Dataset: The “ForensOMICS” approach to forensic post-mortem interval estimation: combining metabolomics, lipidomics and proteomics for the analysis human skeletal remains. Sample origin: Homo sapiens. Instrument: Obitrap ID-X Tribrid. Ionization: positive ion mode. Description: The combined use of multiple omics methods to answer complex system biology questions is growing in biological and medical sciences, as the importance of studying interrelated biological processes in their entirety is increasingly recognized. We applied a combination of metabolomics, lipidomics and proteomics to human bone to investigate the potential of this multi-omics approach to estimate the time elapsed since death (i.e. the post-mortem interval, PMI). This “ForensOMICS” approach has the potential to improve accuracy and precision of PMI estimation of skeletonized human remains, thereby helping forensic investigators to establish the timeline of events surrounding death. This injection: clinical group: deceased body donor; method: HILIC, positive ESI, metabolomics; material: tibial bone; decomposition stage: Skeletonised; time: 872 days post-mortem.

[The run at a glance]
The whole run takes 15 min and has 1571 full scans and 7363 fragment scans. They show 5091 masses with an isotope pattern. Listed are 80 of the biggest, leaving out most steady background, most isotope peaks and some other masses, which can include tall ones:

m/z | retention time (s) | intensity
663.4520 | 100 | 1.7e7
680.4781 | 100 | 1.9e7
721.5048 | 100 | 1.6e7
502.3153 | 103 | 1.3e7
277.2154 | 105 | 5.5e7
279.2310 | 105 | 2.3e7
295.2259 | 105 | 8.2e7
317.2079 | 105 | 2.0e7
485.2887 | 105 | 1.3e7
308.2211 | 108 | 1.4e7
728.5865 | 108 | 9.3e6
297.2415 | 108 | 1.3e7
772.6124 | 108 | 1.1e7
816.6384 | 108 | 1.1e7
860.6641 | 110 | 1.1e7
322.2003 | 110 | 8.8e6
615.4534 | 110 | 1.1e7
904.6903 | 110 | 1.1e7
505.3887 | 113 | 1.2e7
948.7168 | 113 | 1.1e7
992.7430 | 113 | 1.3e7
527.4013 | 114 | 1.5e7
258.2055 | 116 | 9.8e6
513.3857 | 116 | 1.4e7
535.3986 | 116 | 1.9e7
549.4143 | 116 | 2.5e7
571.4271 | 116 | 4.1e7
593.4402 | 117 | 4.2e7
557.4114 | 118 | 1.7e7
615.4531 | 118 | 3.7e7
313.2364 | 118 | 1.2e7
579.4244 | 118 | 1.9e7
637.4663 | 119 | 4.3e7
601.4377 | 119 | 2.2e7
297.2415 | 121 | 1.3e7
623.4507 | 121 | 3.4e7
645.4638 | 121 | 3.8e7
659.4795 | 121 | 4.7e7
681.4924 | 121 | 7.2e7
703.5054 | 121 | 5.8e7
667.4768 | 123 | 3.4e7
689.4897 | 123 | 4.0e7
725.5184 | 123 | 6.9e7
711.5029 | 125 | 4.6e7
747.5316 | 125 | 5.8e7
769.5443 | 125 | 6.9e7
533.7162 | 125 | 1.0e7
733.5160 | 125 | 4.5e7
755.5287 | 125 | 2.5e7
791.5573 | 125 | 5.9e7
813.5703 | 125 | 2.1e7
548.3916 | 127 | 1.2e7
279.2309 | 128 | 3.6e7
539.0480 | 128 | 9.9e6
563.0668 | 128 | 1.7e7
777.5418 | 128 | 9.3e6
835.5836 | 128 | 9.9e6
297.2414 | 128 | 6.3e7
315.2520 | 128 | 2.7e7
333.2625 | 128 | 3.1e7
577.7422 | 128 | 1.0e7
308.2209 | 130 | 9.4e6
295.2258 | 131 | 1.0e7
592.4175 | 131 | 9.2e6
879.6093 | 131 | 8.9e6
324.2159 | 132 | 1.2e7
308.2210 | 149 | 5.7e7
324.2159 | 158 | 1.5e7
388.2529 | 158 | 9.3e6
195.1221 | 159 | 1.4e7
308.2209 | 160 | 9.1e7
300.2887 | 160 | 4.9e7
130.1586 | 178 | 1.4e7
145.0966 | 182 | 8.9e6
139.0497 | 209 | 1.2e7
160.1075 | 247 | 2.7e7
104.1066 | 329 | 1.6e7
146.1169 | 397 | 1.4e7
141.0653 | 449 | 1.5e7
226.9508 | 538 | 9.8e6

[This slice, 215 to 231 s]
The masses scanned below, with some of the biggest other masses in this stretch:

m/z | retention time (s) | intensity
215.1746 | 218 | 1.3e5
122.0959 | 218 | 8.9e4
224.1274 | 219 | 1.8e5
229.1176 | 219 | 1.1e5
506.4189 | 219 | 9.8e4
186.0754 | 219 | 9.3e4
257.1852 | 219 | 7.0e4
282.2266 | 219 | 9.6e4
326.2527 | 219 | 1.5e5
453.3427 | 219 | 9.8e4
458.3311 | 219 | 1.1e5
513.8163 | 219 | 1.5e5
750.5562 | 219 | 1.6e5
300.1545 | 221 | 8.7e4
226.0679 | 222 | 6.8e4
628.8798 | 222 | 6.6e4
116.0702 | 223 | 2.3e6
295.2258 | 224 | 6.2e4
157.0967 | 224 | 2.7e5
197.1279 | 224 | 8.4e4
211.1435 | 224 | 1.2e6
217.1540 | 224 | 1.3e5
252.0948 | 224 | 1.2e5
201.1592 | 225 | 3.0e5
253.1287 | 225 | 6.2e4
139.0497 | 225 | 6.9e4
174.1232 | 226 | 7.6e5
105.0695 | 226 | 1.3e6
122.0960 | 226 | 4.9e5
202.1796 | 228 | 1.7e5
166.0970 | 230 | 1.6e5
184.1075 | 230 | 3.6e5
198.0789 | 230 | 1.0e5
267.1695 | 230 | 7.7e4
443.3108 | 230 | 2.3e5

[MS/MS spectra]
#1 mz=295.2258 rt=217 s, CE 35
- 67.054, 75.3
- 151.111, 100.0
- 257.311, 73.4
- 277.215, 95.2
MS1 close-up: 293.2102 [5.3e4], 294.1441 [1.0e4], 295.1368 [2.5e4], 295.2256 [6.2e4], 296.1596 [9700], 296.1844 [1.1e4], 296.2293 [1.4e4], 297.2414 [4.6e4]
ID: The ion is C18H31O3+.
Assigned peaks:
  67.054 C5H7+
  151.111 C10H15O+
  277.215 C18H29O2+ (H2O lost)

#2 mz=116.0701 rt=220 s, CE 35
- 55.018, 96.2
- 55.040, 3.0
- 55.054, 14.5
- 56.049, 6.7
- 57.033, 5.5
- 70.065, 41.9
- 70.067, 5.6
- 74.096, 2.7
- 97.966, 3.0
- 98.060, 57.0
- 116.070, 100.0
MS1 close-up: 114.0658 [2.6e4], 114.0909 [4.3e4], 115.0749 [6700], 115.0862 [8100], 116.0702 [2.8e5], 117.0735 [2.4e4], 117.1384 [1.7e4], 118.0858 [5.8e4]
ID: Likely formula C5H9NO2 ([M+H]+, ion C5H10NO2+).
Candidates for C5H9NO2 [M+H]+, with the chance of each:
  5-hydroxypiperidin-2-one, O=C1CCC(O)CN1, p=0.07
  5-(hydroxymethyl)pyrrolidin-2-one, O=C1CCC(CO)N1, p=0.05
  not listed, p=0.88
Assigned peaks:
  55.018 C3H3O+ (C2H7NO lost)
  55.054 C4H7+ (CH3NO2 lost)
  56.049 C3H6N+ (C2H4O2 lost)
  57.033 C3H5O+ (C2H5NO lost)
  70.065 C4H8N+ (CH2O2 lost)
  98.060 C5H8NO+ (H2O lost)
  116.070 C5H10NO2+ (precursor)

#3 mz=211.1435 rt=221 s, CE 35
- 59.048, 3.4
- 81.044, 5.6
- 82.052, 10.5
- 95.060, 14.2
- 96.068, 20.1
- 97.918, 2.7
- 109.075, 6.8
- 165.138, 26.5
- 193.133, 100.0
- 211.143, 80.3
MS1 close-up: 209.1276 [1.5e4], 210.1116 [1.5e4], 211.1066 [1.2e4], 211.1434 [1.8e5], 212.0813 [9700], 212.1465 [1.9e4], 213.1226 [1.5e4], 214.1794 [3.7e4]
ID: Likely formula C11H18N2O2 ([M+H]+, ion C11H19N2O2+). Class: Fatty Acyls.
Candidates for C11H18N2O2 [M+H]+, with the chance of each:
  8-(1H-imidazol-5-yl)octanoic acid, O=C(O)CCCCCCCc1cnc[nH]1, p=0.44
  not listed, p=0.56
Assigned peaks:
  81.044 C4H5N2+
  95.060 C5H7N2+
  109.075 C6H9N2+
  165.138 C10H17N2+ (CH2O2 lost)
  193.133 C11H17N2O+ (H2O lost)
  211.143 C11H19N2O2+ (precursor)

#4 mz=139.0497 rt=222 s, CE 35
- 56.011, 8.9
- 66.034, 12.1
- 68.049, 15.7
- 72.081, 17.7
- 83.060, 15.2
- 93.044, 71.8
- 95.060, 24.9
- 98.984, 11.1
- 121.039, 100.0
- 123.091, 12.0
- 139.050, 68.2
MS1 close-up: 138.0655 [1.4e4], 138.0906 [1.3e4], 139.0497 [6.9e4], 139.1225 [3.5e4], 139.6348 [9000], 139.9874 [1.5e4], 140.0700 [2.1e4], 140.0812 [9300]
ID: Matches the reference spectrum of Urocanic acid. Formula C6H6N2O2, ion [M+H]+, structure O=C(O)C=Cc1cnc[nH]1. A positional isomer or stereoisomer could give the same spectrum.
Assigned peaks:
  66.034 C4H4N+ (C2H3NO2 lost)
  68.049 C4H6N+ (C2HNO2 lost)
  93.044 C5H5N2+ (CH2O2 lost)
  95.060 C5H7N2+ (CO2 lost)
  121.039 C6H5N2O+ (H2O lost)
  139.050 C6H7N2O2+ (precursor)

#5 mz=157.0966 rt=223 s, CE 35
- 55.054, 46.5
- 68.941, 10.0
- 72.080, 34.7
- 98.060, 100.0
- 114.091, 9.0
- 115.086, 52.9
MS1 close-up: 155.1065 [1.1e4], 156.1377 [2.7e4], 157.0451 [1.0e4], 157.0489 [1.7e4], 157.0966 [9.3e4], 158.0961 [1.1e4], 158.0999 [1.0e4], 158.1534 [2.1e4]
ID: The ion is C7H13N2O2+.
Assigned peaks:
  55.054 C4H7+
  72.080 C4H10N+ (C3H3NO2 lost)
  98.060 C5H8NO+ (C2H5NO lost)
  114.091 C6H12NO+ (HNCO lost)
  115.086 C5H11N2O+ (C2H2O lost)

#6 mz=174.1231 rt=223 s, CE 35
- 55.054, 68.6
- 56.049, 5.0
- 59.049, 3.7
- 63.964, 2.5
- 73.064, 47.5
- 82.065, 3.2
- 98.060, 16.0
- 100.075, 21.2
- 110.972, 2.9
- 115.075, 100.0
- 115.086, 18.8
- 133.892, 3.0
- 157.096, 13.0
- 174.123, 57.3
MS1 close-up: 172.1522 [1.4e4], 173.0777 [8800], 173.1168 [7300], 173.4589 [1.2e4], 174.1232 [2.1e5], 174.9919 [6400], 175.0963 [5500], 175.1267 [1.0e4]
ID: Likely formula C7H15N3O2 ([M+H]+, ion C7H16N3O2+).
Assigned peaks:
  55.054 C4H7+
  56.049 C3H6N+
  73.064 C4H9O+
  98.060 C5H8NO+ (C2H8N2O lost)
  100.075 C5H10NO+ (C2H6N2O lost)
  115.075 C6H11O2+ (CH5N3 lost)
  115.086 C5H11N2O+ (C2H5NO lost)
  157.096 C7H13N2O2+ (NH3 lost)
  174.123 C7H16N3O2+ (precursor)

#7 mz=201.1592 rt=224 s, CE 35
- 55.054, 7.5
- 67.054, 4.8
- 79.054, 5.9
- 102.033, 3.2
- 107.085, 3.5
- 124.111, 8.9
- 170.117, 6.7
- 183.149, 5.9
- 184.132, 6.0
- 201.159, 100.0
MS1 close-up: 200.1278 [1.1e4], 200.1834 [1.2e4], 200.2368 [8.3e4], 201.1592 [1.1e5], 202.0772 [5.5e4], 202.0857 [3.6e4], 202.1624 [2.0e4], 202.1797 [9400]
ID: The ion is C10H21N2O2+.
Assigned peaks:
  55.054 C4H7+
  67.054 C5H7+
  79.054 C6H7+
  107.085 C8H11+
  124.111 C8H14N+ (C2H7NO2 lost)
  170.117 C9H16NO2+ (CH5N lost)
  183.149 C10H19N2O+ (H2O lost)
  184.132 C10H18NO2+ (NH3 lost)
  201.159 C10H21N2O2+ (precursor)

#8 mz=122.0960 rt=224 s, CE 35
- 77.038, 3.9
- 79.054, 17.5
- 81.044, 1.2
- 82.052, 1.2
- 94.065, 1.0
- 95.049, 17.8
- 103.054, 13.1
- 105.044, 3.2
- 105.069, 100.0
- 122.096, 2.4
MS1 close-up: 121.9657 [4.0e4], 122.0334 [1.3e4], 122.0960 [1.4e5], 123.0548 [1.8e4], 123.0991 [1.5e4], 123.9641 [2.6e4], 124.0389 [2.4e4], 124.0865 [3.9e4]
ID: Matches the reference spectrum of Phenethylamine. Formula C8H11N, ion [M+H]+, structure NCCc1ccccc1. Class: Benzene and substituted derivatives.
Assigned peaks:
  77.038 C6H5+ phenyl
  79.054 C6H7+ (C2H5N lost)
  105.069 C8H9+ (NH3 lost)
  122.096 C8H12N+ (precursor)

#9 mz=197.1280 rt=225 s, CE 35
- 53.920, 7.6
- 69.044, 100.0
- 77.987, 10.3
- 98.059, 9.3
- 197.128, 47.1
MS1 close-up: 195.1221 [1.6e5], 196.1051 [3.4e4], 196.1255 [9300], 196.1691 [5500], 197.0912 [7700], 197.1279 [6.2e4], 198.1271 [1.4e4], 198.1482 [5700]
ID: Likely formula C10H16N2O2 ([M+H]+, ion C10H17N2O2+).
Assigned peaks:
  69.044 C3H5N2+
  98.059 C5H8NO+ (C5H9NO lost)
  197.128 C10H17N2O2+ (precursor)

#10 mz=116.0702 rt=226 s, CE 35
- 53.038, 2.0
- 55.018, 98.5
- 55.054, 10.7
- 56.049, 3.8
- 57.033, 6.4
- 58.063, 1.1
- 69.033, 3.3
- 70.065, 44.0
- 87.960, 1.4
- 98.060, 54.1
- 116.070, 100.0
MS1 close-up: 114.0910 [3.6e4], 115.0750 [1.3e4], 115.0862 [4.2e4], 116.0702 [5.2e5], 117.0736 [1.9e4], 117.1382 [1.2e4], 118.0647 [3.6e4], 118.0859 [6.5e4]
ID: Likely formula C5H9NO2 ([M+H]+, ion C5H10NO2+).
Candidates for C5H9NO2 [M+H]+, with the chance of each:
  5-hydroxypiperidin-2-one, O=C1CCC(O)CN1, p=0.07
  5-(hydroxymethyl)pyrrolidin-2-one, O=C1CCC(CO)N1, p=0.05
  not listed, p=0.88
Assigned peaks:
  55.018 C3H3O+ (C2H7NO lost)
  55.054 C4H7+ (CH3NO2 lost)
  57.033 C3H5O+ (C2H5NO lost)
  70.065 C4H8N+ (CH2O2 lost)
  98.060 C5H8NO+ (H2O lost)
  116.070 C5H10NO2+ (precursor)

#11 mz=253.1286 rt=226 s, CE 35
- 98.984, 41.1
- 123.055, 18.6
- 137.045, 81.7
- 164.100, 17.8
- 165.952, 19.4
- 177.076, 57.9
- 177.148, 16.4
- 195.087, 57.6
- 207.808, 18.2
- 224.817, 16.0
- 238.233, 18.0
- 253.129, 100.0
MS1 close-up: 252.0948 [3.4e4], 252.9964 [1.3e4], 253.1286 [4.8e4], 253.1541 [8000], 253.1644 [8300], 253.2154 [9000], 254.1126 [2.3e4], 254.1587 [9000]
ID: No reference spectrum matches. Ranked ion formulas (unconfirmed): C11H17N4O3+ 0.22.

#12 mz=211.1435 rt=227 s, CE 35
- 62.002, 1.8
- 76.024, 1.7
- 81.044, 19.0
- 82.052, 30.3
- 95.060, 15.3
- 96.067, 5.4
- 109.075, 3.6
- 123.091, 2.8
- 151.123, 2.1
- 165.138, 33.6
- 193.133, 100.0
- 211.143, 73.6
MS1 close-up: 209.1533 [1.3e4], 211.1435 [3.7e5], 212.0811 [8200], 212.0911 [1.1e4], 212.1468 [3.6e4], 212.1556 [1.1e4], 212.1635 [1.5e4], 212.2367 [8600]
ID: Likely formula C11H18N2O2 ([M+H]+, ion C11H19N2O2+). Class: Fatty Acyls.
Candidates for C11H18N2O2 [M+H]+, with the chance of each:
  8-(1H-imidazol-5-yl)octanoic acid, O=C(O)CCCCCCCc1cnc[nH]1, p=0.44
  not listed, p=0.56
Assigned peaks:
  81.044 C4H5N2+
  95.060 C5H7N2+
  165.138 C10H17N2+ (CH2O2 lost)
  193.133 C11H17N2O+ (H2O lost)
  211.143 C11H19N2O2+ (precursor)

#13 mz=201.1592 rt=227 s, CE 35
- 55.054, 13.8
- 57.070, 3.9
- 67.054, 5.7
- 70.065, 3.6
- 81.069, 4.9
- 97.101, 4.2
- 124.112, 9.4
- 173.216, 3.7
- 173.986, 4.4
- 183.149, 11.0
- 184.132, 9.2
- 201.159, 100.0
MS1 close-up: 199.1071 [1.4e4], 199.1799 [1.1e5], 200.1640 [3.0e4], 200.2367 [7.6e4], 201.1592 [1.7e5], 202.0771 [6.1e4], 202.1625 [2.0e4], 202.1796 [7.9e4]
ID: The ion is C10H21N2O2+.
Assigned peaks:
  55.054 C4H7+
  57.070 C4H9+
  67.054 C5H7+
  70.065 C4H8N+
  81.069 C6H9+
  97.101 C7H13+
  124.112 C8H14N+ (C2H7NO2 lost)
  183.149 C10H19N2O+ (H2O lost)
  184.132 C10H18NO2+ (NH3 lost)
  201.159 C10H21N2O2+ (precursor)

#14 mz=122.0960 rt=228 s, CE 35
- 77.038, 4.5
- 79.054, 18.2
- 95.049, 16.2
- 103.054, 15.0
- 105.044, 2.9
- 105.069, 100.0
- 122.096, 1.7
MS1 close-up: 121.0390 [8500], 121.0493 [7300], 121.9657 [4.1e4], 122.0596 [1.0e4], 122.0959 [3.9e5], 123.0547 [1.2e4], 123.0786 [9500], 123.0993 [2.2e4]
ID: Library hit: Phenethylamine; C8H11N; [M+H]+; NCCc1ccccc1. Compound class: Benzenoids / Benzene and substituted derivatives.
Assigned peaks:
  77.038 C6H5+ phenyl
  79.054 C6H7+ (C2H5N lost)
  105.069 C8H9+ (NH3 lost)
  122.096 C8H12N+ (precursor)

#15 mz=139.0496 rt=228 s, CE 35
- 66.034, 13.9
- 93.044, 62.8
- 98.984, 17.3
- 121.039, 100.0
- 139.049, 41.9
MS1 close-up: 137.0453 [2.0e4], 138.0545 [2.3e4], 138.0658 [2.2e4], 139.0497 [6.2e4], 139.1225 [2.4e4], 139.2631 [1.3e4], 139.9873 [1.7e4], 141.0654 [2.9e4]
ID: Likely formula C6H6N2O2 ([M+H]+, ion C6H7N2O2+).
Candidates for C6H6N2O2 [M+H]+, with the chance of each:
  Urocanic acid, O=C(O)C=Cc1cnc[nH]1, p=0.28
  2-aminonicotinic acid, Nc1ncccc1C(=O)O, p=0.09
  not listed, p=0.63
Assigned peaks:
  66.034 C4H4N+ (C2H3NO2 lost)
  93.044 C5H5N2+ (CH2O2 lost)
  121.039 C6H5N2O+ (H2O lost)
  139.049 C6H7N2O2+ (precursor)

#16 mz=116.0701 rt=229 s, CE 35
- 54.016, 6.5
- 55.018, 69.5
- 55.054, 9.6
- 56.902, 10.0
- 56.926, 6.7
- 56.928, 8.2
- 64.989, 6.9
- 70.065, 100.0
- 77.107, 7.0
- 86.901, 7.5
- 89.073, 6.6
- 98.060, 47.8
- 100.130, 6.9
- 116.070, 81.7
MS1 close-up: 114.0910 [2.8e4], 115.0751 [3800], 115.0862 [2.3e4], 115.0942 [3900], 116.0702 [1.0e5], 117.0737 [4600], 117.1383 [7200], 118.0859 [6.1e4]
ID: Likely formula C5H9NO2 ([M+H]+, ion C5H10NO2+).
Candidates for C5H9NO2 [M+H]+, with the chance of each:
  Proline, O=C(O)C1CCCN1, p=0.39
  4-aminopent-4-enoic acid, C=C(N)CCC(=O)O, p=0.06
  3-hydroxypiperidin-2-one, O=C1NCCCC1O, p=0.04
  not listed, p=0.51
Assigned peaks:
  55.018 C3H3O+ (C2H7NO lost)
  55.054 C4H7+ (CH3NO2 lost)
  70.065 C4H8N+ (CH2O2 lost)
  98.060 C5H8NO+ (H2O lost)
  116.070 C5H10NO2+ (precursor)

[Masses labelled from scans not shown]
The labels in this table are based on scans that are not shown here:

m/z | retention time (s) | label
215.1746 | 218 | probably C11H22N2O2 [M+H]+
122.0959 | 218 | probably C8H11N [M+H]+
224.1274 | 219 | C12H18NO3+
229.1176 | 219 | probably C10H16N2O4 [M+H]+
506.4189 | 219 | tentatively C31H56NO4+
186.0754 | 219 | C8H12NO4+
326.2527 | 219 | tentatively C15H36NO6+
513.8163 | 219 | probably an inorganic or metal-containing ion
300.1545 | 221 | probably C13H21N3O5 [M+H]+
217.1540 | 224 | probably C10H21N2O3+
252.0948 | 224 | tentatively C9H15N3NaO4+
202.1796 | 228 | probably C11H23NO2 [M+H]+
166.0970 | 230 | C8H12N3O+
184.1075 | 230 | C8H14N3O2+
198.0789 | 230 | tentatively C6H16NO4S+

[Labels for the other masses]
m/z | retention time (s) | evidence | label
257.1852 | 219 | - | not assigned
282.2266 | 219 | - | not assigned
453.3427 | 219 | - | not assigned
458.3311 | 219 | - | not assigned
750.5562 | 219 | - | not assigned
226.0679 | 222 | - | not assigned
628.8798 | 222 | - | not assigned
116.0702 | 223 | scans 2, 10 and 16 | probably C5H9NO2 [M+H]+
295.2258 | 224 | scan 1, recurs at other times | C18H31O3+ (perhaps background, or a peak's tail)
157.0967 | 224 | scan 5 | C7H13N2O2+
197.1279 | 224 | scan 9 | probably C10H16N2O2 [M+H]+
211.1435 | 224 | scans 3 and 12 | probably C11H18N2O2 [M+H]+
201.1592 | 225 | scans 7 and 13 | C10H21N2O2+
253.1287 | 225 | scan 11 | not assigned
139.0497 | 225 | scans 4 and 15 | putatively Urocanic acid, C6H6N2O2 [M+H]+
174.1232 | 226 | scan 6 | probably C7H15N3O2 [M+H]+
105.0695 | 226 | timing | probably [M+H-NH3]+ of the molecule that gives 122.0960 (putatively Phenethylamine)
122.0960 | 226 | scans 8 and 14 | putatively Phenethylamine, C8H11N [M+H]+
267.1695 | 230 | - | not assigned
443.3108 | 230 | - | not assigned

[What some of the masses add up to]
- At 226 s, 2 masses probably come from one molecule, putatively Phenethylamine (C8H11N): 122.0960 [M+H]+ and 105.0695 [M+H-NH3]+.